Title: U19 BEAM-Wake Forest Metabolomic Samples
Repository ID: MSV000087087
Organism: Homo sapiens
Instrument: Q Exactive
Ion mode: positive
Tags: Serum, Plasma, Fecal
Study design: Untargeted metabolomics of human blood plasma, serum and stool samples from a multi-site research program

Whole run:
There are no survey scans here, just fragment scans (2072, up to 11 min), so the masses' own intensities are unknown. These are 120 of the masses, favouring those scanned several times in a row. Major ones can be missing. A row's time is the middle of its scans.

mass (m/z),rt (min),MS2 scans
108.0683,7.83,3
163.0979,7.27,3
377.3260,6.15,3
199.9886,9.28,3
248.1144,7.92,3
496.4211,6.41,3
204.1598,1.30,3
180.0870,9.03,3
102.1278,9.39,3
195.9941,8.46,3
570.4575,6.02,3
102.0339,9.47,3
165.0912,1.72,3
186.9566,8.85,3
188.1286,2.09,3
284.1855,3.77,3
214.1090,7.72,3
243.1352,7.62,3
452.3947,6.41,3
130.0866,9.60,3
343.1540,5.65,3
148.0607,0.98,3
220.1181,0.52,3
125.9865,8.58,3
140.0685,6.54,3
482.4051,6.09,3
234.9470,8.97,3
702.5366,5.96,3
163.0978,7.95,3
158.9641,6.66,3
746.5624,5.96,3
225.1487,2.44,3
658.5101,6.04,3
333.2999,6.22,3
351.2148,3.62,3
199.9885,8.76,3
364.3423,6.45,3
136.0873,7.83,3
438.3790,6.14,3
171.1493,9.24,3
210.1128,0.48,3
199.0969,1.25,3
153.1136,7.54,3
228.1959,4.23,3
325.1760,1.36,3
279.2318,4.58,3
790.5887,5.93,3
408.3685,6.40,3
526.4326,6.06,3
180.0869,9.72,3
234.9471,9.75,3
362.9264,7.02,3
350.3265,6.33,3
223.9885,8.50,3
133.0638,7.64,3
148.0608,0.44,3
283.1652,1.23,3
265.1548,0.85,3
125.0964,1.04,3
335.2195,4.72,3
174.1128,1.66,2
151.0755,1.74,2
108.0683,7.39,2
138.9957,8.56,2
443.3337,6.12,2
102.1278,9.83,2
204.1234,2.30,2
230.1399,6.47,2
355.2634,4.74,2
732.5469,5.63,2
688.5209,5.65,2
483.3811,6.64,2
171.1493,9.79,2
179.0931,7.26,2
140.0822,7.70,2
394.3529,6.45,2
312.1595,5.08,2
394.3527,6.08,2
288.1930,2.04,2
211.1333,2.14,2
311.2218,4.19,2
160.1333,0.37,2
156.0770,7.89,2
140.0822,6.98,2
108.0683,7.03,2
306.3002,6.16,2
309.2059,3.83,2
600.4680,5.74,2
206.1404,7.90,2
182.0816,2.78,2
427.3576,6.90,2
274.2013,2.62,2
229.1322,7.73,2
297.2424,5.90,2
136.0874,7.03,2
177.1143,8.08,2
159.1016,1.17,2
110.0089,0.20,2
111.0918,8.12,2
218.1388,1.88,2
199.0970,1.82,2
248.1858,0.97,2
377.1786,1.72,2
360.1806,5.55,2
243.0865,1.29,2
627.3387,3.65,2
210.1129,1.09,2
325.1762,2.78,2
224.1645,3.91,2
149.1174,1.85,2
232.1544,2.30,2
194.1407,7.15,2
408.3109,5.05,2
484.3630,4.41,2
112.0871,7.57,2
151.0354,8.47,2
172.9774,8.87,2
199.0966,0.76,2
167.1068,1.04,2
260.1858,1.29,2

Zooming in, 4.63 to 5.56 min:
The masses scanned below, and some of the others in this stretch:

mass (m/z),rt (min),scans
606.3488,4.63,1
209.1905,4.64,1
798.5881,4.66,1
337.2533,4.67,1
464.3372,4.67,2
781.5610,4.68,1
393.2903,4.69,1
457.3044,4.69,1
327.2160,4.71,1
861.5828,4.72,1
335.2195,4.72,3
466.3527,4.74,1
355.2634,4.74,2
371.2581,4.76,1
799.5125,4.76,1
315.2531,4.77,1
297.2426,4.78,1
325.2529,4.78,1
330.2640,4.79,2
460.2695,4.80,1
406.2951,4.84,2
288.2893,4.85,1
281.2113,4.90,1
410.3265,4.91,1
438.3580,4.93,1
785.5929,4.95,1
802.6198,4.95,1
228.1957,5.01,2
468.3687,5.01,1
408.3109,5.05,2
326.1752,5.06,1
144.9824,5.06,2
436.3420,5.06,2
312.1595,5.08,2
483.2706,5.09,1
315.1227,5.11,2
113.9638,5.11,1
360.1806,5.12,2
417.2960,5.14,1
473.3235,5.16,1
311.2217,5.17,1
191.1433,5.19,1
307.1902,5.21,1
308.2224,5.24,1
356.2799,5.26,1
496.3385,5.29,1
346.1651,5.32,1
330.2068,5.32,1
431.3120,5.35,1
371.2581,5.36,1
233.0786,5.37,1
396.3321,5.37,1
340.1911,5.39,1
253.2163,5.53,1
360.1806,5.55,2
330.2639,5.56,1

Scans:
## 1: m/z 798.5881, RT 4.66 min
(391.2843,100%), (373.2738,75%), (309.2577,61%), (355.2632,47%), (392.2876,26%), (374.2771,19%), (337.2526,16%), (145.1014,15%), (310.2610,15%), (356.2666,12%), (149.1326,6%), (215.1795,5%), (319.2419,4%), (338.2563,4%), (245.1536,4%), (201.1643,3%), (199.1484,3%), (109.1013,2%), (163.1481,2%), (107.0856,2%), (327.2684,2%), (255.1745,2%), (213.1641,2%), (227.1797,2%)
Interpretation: Tentatively 12-Ketolithocholic acid, CC(CCC(=O)O)C1CCC2C3CCC4CC(O)CCC4(C)C3CC(=O)C12C or a related isomer (C24H38O4, [2M+NH4]+). (p = 0.69). Class: Steroids and steroid derivatives. Another ion of the same compound would help confirm this.
Fragment ions:
  m/z 391.2843 C24H39O4+
  m/z 373.2738 C24H37O3+
  m/z 355.2632 C24H35O2+
  m/z 337.2526 C24H33O+
  m/z 319.2419 C24H31+
  m/z 309.2577 C23H33+
  m/z 215.1795 C16H23+
  m/z 149.1326 C11H17+
  m/z 145.1014 C11H13+

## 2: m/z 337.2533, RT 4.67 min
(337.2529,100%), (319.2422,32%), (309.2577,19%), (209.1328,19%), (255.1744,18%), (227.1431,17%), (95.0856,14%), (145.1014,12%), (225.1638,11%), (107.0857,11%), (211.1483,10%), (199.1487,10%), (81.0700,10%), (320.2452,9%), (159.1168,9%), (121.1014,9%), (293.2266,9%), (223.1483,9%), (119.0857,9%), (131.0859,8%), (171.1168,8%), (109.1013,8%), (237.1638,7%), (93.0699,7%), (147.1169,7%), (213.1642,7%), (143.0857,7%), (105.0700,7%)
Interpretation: Ion formula C24H33O+; adduct and structure open. (p = 0.90).
Fragment ions:
  m/z 337.2529 C24H33O+ (precursor)
  m/z 319.2422 C24H31+
  m/z 309.2577 C23H33+
  m/z 293.2266 C22H29+
  m/z 255.1744 C18H23O+
  m/z 237.1638 C18H21+
  m/z 227.1431 C16H19O+
  m/z 225.1638 C17H21+
  m/z 223.1483 C17H19+
  m/z 213.1642 C16H21+
  m/z 211.1483 C16H19+
  m/z 209.1328 C16H17+
  m/z 199.1487 C15H19+
  m/z 171.1168 C13H15+
  m/z 159.1168 C12H15+
  m/z 147.1169 C11H15+
  m/z 145.1014 C11H13+
  m/z 143.0857 C11H11+
  m/z 131.0859 C10H11+
  m/z 121.1014 C9H13+
  m/z 119.0857 C9H11+
  m/z 109.1013 C8H13+
  m/z 107.0857 C8H11+
  m/z 105.0700 C8H9+
  m/z 95.0856 C7H11+
  m/z 93.0699 C7H9+
  m/z 81.0700 C6H9+

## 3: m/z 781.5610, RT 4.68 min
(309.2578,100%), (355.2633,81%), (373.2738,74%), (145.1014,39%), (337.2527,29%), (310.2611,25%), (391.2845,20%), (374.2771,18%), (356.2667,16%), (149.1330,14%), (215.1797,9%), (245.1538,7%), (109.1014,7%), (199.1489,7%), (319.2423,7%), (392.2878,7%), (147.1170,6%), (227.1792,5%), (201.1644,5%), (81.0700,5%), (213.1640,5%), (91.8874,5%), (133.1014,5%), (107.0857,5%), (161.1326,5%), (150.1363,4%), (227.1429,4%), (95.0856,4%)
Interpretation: Elutes with scan 1, and the two masses fit one molecule, C24H38O4, as [2M+NH4]+ there and [2M+H]+ here. So this ion is probably C48H77O8+.
Fragment ions:
  m/z 391.2845 C24H39O4+
  m/z 373.2738 C24H37O3+
  m/z 355.2633 C24H35O2+
  m/z 337.2527 C24H33O+
  m/z 319.2423 C24H31+
  m/z 309.2578 C23H33+
  m/z 245.1538 C16H21O2+
  m/z 227.1792 C17H23+
  m/z 227.1429 C16H19O+
  m/z 215.1797 C16H23+
  m/z 213.1640 C16H21+
  m/z 201.1644 C15H21+
  m/z 199.1489 C15H19+
  m/z 161.1326 C12H17+
  m/z 149.1330 C11H17+
  m/z 147.1170 C11H15+
  m/z 145.1014 C11H13+
  m/z 133.1014 C10H13+
  m/z 109.1014 C8H13+
  m/z 107.0857 C8H11+
  m/z 95.0856 C7H11+
  m/z 81.0700 C6H9+

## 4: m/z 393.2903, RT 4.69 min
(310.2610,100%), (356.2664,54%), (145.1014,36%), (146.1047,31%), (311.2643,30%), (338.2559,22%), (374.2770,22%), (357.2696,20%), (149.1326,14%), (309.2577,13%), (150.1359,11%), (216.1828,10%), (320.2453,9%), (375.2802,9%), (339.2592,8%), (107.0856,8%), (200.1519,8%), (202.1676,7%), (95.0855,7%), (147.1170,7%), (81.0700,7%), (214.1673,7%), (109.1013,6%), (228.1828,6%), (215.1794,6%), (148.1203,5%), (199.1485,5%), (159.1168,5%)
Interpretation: Fragments with one fitting formula: 149.1326 C11H17+, 147.1170 C11H15+, 145.1014 C11H13+, 109.1013 C8H13+, 107.0856 C8H11+, 95.0855 C7H11+, 81.0700 C6H9+.

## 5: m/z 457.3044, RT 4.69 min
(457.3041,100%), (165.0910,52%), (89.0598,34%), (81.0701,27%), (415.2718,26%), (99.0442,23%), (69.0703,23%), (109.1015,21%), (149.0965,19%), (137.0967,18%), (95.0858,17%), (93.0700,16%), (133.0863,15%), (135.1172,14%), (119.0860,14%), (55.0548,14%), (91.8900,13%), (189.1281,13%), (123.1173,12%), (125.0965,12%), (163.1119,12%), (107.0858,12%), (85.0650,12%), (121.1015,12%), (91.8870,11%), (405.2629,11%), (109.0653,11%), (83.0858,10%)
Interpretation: Fragments with one fitting formula: 163.1119 C11H15O+, 149.0965 C10H13O+, 137.0967 C9H13O+, 135.1172 C10H15+, 133.0863 C6H13O3+, 125.0965 C8H13O+, 123.1173 C9H15+, 121.1015 C9H13+, 119.0860 C9H11+, 109.1015 C8H13+, 109.0653 C7H9O+, 107.0858 C8H11+, 99.0442 C5H7O2+, 95.0858 C7H11+, 93.0700 C7H9+, 89.0598 C4H9O2+, 85.0650 C5H9O+, 83.0858 C6H11+, 81.0701 C6H9+, 69.0703 C5H9+, 55.0548 C4H7+.

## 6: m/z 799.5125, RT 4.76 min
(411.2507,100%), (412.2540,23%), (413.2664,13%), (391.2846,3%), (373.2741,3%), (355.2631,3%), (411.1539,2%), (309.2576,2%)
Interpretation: Ion formula C48H72NaO8+; adduct and structure open. (p = 0.99). Class: Steroids and steroid derivatives.
Fragment ions:
  m/z 413.2664 C24H38NaO4+
  m/z 411.2507 C24H36NaO4+

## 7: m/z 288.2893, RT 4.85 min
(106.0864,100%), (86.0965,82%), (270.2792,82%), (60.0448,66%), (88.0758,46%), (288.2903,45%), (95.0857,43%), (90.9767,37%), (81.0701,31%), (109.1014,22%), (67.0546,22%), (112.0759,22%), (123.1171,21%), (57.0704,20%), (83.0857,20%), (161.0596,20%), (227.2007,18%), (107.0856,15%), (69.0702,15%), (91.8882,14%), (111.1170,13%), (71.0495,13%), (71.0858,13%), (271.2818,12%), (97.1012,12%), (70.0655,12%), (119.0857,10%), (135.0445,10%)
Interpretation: Best ion formula, uncertain: C17H38NO2+. (p = 0.68).
Chance of each structure for C17H34O2 [M+NH4]+:
  FA 17:0, CCCCCCCCCCCCCCCCC(=O)O, p=26%
  Methyl hexadecanoate, CCCCCCCCCCCCCCCC(=O)OC, p=10%
  none of these, p=64%
Fragment ions:
  m/z 288.2903 C17H38NO2+ (precursor)
  m/z 270.2792 C17H36NO+
  m/z 123.1171 C9H15+
  m/z 111.1170 C8H15+
  m/z 109.1014 C8H13+
  m/z 107.0856 C8H11+
  m/z 106.0864 C4H12NO2+
  m/z 97.1012 C7H13+
  m/z 95.0857 C7H11+
  m/z 88.0758 C4H10NO+
  m/z 86.0965 C5H12N+
  m/z 83.0857 C6H11+
  m/z 81.0701 C6H9+
  m/z 71.0858 C5H11+
  m/z 71.0495 C4H7O+
  m/z 70.0655 C4H8N+
  m/z 69.0702 C5H9+
  m/z 67.0546 C5H7+
  m/z 60.0448 C2H6NO+
  m/z 57.0704 C4H9+

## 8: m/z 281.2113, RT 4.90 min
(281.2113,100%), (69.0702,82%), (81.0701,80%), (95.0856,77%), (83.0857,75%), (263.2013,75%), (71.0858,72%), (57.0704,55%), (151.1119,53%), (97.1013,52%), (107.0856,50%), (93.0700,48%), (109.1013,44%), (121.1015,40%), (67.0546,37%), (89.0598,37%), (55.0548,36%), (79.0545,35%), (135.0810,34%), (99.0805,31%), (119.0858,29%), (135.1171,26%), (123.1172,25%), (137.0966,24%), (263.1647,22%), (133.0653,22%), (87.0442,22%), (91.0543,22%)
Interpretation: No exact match. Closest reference: FA 18:3;O2 ([M+H-H2O]+ 293.2111), shifted by -12.0000 (-C). Ion formula C17H29O3+. The scaffold is a hypothesis.
Fragment ions:
  m/z 281.2113 C17H29O3+ (precursor)
  m/z 263.2013 C17H27O2+
  m/z 151.1119 C10H15O+
  m/z 137.0966 C9H13O+
  m/z 135.1171 C10H15+
  m/z 135.0810 C9H11O+
  m/z 123.1172 C9H15+
  m/z 121.1015 C9H13+
  m/z 119.0858 C9H11+
  m/z 109.1013 C8H13+
  m/z 107.0856 C8H11+
  m/z 99.0805 C6H11O+
  m/z 97.1013 C7H13+
  m/z 95.0856 C7H11+
  m/z 93.0700 C7H9+
  m/z 91.0543 C7H7+
  m/z 83.0857 C6H11+
  m/z 81.0701 C6H9+
  m/z 79.0545 C6H7+
  m/z 71.0858 C5H11+
  m/z 69.0702 C5H9+
  m/z 67.0546 C5H7+
  m/z 57.0704 C4H9+
  m/z 55.0548 C4H7+

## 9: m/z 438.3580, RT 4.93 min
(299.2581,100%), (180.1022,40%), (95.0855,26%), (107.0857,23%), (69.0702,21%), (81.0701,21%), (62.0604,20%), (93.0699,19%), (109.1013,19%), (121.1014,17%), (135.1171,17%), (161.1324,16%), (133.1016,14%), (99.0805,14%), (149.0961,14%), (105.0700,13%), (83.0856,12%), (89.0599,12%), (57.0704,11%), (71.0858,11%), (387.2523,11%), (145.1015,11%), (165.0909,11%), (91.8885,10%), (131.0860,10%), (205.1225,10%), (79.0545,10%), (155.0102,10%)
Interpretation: Best ion formula, uncertain: C26H48NO4+. (p = 0.76).
Fragment ions:
  m/z 299.2581 C18H35O3+
  m/z 205.1225 C13H17O2+
  m/z 180.1022 C10H14NO2+
  m/z 165.0909 C10H13O2+
  m/z 161.1324 C12H17+
  m/z 149.0961 C10H13O+
  m/z 145.1015 C11H13+
  m/z 135.1171 C10H15+
  m/z 133.1016 C10H13+
  m/z 131.0860 C10H11+
  m/z 121.1014 C9H13+
  m/z 109.1013 C8H13+
  m/z 107.0857 C8H11+
  m/z 105.0700 C8H9+
  m/z 99.0805 C6H11O+
  m/z 95.0855 C7H11+
  m/z 93.0699 C7H9+
  m/z 83.0856 C6H11+
  m/z 81.0701 C6H9+
  m/z 79.0545 C6H7+
  m/z 71.0858 C5H11+
  m/z 69.0702 C5H9+
  m/z 57.0704 C4H9+

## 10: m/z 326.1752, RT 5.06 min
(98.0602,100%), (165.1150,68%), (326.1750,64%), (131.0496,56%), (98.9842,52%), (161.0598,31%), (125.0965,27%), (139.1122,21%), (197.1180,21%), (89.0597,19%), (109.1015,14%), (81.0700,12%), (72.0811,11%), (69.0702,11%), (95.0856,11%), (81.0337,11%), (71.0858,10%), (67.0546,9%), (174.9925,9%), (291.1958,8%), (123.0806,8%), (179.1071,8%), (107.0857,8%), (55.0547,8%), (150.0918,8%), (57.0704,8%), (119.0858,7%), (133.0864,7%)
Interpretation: C20H24NO3+; most likely C20H23NO3 as [M+H]+. No structure assigned. (p = 0.95). Class: Benzodioxoles.
Chance of each structure for C20H23NO3 [M+H]+:
  O=C(C=CC=CCCC=Cc1ccc2c(c1)OCO2)N1CCCC1, p=49%
  none of these, p=51%
Fragment ions:
  m/z 326.1750 C20H24NO3+ (precursor)
  m/z 197.1180 C11H17O3+
  m/z 179.1071 C11H15O2+
  m/z 165.1150 C10H15NO+•
  m/z 161.0598 C10H9O2+
  m/z 150.0918 C9H12NO+
  m/z 139.1122 C9H15O+
  m/z 131.0496 C9H7O+
  m/z 125.0965 C8H13O+
  m/z 123.0806 C8H11O+
  m/z 119.0858 C9H11+
  m/z 109.1015 C8H13+
  m/z 107.0857 C8H11+
  m/z 98.0602 C5H8NO+
  m/z 95.0856 C7H11+
  m/z 81.0700 C6H9+
  m/z 81.0337 C5H5O+
  m/z 72.0811 C4H10N+
  m/z 71.0858 C5H11+
  m/z 69.0702 C5H9+
  m/z 67.0546 C5H7+
  m/z 57.0704 C4H9+
  m/z 55.0547 C4H7+

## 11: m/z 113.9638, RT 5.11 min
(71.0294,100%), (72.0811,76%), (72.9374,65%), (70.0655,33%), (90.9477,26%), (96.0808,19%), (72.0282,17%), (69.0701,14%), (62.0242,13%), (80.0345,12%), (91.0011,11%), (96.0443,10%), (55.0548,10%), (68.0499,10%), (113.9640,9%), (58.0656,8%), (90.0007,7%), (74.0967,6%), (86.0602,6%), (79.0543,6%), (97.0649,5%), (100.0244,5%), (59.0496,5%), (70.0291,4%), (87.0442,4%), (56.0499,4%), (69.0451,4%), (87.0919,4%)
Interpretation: Unassigned.

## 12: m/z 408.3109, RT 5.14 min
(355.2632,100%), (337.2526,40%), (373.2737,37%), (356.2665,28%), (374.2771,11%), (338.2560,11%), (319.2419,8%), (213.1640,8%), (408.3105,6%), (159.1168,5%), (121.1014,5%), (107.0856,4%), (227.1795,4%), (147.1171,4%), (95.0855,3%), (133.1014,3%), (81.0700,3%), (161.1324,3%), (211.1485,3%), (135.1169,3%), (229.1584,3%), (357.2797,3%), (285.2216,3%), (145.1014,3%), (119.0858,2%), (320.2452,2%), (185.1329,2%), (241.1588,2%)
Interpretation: Tentatively 7alpha-hydroxy-3-oxo-5beta-cholan-24-oate, CC(CCC(=O)O)C1CCC2C3C(O)CC4CC(=O)CCC4(C)C3CCC12C or a related isomer (C24H38O4, [M+NH4]+). (p = 0.68).
Chance of each structure for C24H38O4 [M+NH4]+:
  7alpha-hydroxy-3-oxo-5beta-cholan-24-oate, CC(CCC(=O)O)C1CCC2C3C(O)CC4CC(=O)CCC4(C)C3CCC12C, p=41%
  12alpha-hydroxy-3-oxo-5beta-cholan-24-oate, CC(CCC(=O)O)C1CCC2C3CCC4CC(=O)CCC4(C)C3CC(O)C12C, p=24%
  3beta-Hydroxy-11-oxo-5beta-cholan-24-oic Acid, CC(CCC(=O)O)C1CCC2C3CCC4CC(O)CCC4(C)C3C(=O)CC12C, p=6%
  CC(CCC(=O)O)C1CCC2C3CC(=O)C4CC(O)CCC4(C)C3CCC12C, p=5%
  none of these, p=24%
Fragment ions:
  m/z 408.3105 C24H42NO4+ (precursor)
  m/z 373.2737 C24H37O3+
  m/z 355.2632 C24H35O2+
  m/z 337.2526 C24H33O+
  m/z 319.2419 C24H31+
  m/z 213.1640 C16H21+
  m/z 159.1168 C12H15+
  m/z 121.1014 C9H13+
  m/z 107.0856 C8H11+

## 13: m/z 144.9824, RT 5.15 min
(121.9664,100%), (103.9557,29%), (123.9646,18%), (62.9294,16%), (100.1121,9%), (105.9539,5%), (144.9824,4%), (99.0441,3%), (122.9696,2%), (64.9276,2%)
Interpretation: Likely inorganic or metal-containing ion. (p = 0.80)

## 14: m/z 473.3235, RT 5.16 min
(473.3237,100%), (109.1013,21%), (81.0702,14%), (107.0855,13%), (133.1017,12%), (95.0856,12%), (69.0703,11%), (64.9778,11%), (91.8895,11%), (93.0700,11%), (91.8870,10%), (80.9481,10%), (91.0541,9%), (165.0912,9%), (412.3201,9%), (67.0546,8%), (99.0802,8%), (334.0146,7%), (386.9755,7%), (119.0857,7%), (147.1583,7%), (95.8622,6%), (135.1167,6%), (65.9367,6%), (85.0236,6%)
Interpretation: [M+Na]+ of C27H46O5; best candidate, uncertain: trihydroxycholestanoic acid, CC(CCCC(C)C1CCC2C3C(O)CC4CC(O)CCC4(C)C3CC(O)C12C)C(=O)O. Another ion of the same compound would help confirm this. (p = 0.59).
Fragment ions:
  m/z 473.3237 C27H46NaO5+ (precursor)
  m/z 165.0912 C10H13O2+
  m/z 135.1167 C10H15+
  m/z 133.1017 C10H13+
  m/z 119.0857 C9H11+
  m/z 109.1013 C8H13+
  m/z 107.0855 C8H11+
  m/z 99.0802 C6H11O+
  m/z 95.0856 C7H11+
  m/z 93.0700 C7H9+
  m/z 91.0541 C7H7+
  m/z 81.0702 C6H9+
  m/z 69.0703 C5H9+
  m/z 67.0546 C5H7+

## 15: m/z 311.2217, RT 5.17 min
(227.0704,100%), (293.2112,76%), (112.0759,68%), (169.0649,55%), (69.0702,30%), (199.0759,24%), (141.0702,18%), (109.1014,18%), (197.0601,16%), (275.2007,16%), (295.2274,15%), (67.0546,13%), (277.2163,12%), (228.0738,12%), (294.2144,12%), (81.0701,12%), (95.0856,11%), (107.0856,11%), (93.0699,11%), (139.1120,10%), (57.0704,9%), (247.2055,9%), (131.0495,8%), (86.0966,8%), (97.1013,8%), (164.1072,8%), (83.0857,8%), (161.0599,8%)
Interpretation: Best ion formula, uncertain: C18H31O4+.

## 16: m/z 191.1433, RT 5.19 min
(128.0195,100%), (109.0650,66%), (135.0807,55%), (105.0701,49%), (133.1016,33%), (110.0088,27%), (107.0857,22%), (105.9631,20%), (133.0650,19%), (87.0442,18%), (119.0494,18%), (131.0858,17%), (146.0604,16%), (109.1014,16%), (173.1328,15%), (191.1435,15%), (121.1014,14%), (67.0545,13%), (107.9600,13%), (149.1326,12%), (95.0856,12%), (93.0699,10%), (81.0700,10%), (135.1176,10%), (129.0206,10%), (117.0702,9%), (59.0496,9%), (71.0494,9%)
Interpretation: Best ion formula, uncertain: C13H19O+. (p = 0.59).
Fragment ions:
  m/z 191.1435 C13H19O+ (precursor)
  m/z 173.1328 C13H17+
  m/z 149.1326 C11H17+
  m/z 135.1176 C10H15+
  m/z 135.0807 C9H11O+
  m/z 133.1016 C10H13+
  m/z 133.0650 C9H9O+
  m/z 131.0858 C10H11+
  m/z 121.1014 C9H13+
  m/z 119.0494 C8H7O+
  m/z 117.0702 C9H9+
  m/z 109.1014 C8H13+
  m/z 109.0650 C7H9O+
  m/z 107.0857 C8H11+
  m/z 105.0701 C8H9+
  m/z 95.0856 C7H11+
  m/z 93.0699 C7H9+
  m/z 81.0700 C6H9+
  m/z 71.0494 C4H7O+
  m/z 67.0545 C5H7+
  m/z 59.0496 C3H7O+

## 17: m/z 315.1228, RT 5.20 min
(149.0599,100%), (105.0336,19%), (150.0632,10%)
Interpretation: Likely Diethylene glycol dibenzoate, O=C(OCCOCCOC(=O)c1ccccc1)c1ccccc1 (C18H18O5, [M+H]+). (p = 0.84).
Chance of each structure for C18H18O5 [M+H]+:
  Diethylene glycol dibenzoate, O=C(OCCOCCOC(=O)c1ccccc1)c1ccccc1, p=84%
  none of these, p=16%
Fragment ions:
  m/z 149.0599 C9H9O2+
  m/z 105.0336 C7H5O+ benzoyl

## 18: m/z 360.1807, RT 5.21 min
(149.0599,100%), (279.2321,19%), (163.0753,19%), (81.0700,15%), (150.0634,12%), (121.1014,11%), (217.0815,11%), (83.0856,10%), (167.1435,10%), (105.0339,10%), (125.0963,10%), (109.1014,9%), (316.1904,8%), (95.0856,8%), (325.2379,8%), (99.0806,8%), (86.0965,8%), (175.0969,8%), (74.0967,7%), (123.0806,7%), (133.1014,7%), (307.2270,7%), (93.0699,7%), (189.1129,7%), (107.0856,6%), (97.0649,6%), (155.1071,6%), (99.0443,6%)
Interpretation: C20H26NO5+; most likely C20H22O5 as [M+NH4]+. No structure assigned. (p = 0.86).
Fragment ions:
  m/z 316.1904 C19H26NO3+
  m/z 189.1129 C9H17O4+
  m/z 175.0969 C8H15O4+
  m/z 167.1435 C11H19O+
  m/z 163.0753 C10H11O2+
  m/z 155.1071 C9H15O2+
  m/z 149.0599 C9H9O2+
  m/z 133.1014 C10H13+
  m/z 125.0963 C8H13O+
  m/z 123.0806 C8H11O+
  m/z 121.1014 C9H13+
  m/z 109.1014 C8H13+
  m/z 107.0856 C8H11+
  m/z 105.0339 C7H5O+
  m/z 99.0806 C6H11O+
  m/z 99.0443 C5H7O2+
  m/z 97.0649 C6H9O+
  m/z 95.0856 C7H11+
  m/z 93.0699 C7H9+
  m/z 83.0856 C6H11+
  m/z 81.0700 C6H9+

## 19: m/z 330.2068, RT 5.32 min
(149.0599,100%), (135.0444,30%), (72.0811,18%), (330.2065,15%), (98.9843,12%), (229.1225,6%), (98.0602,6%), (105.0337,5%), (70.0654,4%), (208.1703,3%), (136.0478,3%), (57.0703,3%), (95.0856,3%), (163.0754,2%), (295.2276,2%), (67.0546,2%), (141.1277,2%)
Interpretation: C20H28NO3+; most likely C20H27NO3 as [M+H]+. No structure assigned. (p = 0.97). Class: Benzodioxoles.
Chance of each structure for C20H27NO3 [M+H]+:
  Piperamide-C9:1, O=C(CCCCCCC=Cc1ccc2c(c1)OCO2)N1CCCC1, p=30%
  CC(C)CNC(=O)C=CCCCC=CCc1ccc2c(c1)OCO2, p=5%
  none of these, p=65%
Fragment ions:
  m/z 330.2065 C20H28NO3+ (precursor)
  m/z 229.1225 C15H17O2+
  m/z 149.0599 C9H9O2+
  m/z 135.0444 C8H7O2+
  m/z 105.0337 C7H5O+
  m/z 98.0602 C5H8NO+
  m/z 72.0811 C4H10N+

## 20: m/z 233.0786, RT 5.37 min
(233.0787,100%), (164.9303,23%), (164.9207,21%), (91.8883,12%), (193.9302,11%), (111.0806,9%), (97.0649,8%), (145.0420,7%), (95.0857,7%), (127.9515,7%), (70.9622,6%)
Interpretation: Likely inorganic or metal-containing ion. A better scan would help confirm this. (p = 0.78)

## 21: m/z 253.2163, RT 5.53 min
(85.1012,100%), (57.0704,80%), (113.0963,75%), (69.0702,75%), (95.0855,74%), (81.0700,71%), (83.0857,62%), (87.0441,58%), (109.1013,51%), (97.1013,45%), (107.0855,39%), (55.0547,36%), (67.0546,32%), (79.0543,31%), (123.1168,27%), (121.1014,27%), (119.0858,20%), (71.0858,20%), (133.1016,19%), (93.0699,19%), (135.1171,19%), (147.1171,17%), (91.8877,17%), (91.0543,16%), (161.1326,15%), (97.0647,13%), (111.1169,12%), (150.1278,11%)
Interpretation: Ion formula C16H29O2+; adduct and structure open. (p = 1.00). Class: Fatty Acyls.
Fragment ions:
  m/z 135.1171 C10H15+
  m/z 133.1016 C10H13+
  m/z 123.1168 C9H15+
  m/z 121.1014 C9H13+
  m/z 119.0858 C9H11+
  m/z 113.0963 C7H13O+
  m/z 111.1169 C8H15+
  m/z 109.1013 C8H13+
  m/z 107.0855 C8H11+
  m/z 97.1013 C7H13+
  m/z 97.0647 C6H9O+
  m/z 95.0855 C7H11+
  m/z 93.0699 C7H9+
  m/z 91.0543 C7H7+
  m/z 87.0441 C4H7O2+
  m/z 85.1012 C6H13+
  m/z 83.0857 C6H11+
  m/z 81.0700 C6H9+
  m/z 79.0543 C6H7+
  m/z 71.0858 C5H11+
  m/z 69.0702 C5H9+
  m/z 67.0546 C5H7+
  m/z 57.0704 C4H9+
  m/z 55.0547 C4H7+

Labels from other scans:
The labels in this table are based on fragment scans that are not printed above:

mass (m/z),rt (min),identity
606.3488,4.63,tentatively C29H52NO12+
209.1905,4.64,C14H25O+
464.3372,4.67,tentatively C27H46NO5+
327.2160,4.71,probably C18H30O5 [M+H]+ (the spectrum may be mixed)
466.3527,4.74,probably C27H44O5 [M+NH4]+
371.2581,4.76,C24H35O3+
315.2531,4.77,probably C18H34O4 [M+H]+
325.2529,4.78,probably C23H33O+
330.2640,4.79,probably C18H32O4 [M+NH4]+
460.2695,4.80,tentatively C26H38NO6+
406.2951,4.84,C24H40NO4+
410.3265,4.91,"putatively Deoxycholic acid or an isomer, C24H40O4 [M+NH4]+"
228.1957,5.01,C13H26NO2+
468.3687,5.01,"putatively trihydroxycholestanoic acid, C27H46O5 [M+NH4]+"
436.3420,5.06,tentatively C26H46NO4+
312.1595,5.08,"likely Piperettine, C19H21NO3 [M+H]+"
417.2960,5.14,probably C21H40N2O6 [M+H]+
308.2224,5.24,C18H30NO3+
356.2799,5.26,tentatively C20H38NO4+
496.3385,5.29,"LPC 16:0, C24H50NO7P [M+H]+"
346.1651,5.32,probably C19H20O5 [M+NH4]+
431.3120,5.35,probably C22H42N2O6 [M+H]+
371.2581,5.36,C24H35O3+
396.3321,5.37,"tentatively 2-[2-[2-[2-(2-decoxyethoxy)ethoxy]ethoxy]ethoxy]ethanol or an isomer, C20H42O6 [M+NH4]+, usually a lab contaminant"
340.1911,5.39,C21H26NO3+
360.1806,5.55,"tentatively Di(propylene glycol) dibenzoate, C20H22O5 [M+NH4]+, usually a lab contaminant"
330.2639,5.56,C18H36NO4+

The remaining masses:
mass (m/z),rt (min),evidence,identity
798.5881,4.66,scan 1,"tentatively 12-Ketolithocholic acid or an isomer, C24H38O4 [2M+NH4]+"
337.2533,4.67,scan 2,C24H33O+
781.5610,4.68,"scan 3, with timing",probably [2M+H]+ of the molecule that gives 798.5881 (tentatively 12-Ketolithocholic acid or an isomer)
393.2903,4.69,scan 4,unknown
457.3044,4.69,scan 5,unknown
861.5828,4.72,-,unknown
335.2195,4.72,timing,probably [M+Na]+ of the molecule that gives 330.2640 (C18H32O4)
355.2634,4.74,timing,probably [M+H-2H2O]+ of the molecule that gives 798.5881 (tentatively 12-Ketolithocholic acid or an isomer)
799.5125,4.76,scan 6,C48H72NaO8+
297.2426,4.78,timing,probably [M+H-H2O]+ of the molecule that gives 315.2531 (C18H34O4)
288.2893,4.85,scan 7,tentatively C17H38NO2+
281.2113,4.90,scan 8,C17H29O3+
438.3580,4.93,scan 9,tentatively C26H48NO4+
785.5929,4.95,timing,probably [2M+H]+ of the molecule that gives 410.3265 (putatively Deoxycholic acid or an isomer)
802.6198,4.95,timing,probably [2M+NH4]+ of the molecule that gives 410.3265 (putatively Deoxycholic acid or an isomer)
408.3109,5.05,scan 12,"tentatively 7alpha-hydroxy-3-oxo-5beta-cholan-24-oate or an isomer, C24H38O4 [M+NH4]+"
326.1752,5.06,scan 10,probably C20H23NO3 [M+H]+
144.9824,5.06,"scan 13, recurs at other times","probably an inorganic or metal-containing ion (perhaps background, or a peak's tail)"
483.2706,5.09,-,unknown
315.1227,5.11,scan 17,"likely Diethylene glycol dibenzoate, C18H18O5 [M+H]+, usually a lab contaminant"
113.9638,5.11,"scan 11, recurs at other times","unknown (perhaps background, or a peak's tail)"
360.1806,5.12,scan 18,probably C20H22O5 [M+NH4]+
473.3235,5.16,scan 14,"tentatively trihydroxycholestanoic acid, C27H46O5 [M+Na]+"
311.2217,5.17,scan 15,tentatively C18H31O4+
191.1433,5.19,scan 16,tentatively C13H19O+
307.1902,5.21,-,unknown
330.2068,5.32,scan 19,probably C20H27NO3 [M+H]+
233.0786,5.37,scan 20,probably an inorganic or metal-containing ion
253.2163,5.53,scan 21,C16H29O2+

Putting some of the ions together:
- At 4.66 min, 3 masses probably come from one molecule, tentatively 12-Ketolithocholic acid or an isomer (C24H38O4): 798.5881 [2M+NH4]+, 355.2634 [M+H-2H2O]+ and 781.5610 [2M+H]+.
- At 4.77 min, 2 masses probably come from one molecule, C18H34O4: 315.2531 [M+H]+ and 297.2426 [M+H-H2O]+.
- At 4.79 min, 2 masses probably come from one molecule, C18H32O4: 330.2640 [M+NH4]+ and 335.2195 [M+Na]+.
- At 4.91 min, 3 masses probably come from one molecule, putatively Deoxycholic acid or an isomer (C24H40O4): 410.3265 [M+NH4]+, 785.5929 [2M+H]+ and 802.6198 [2M+NH4]+.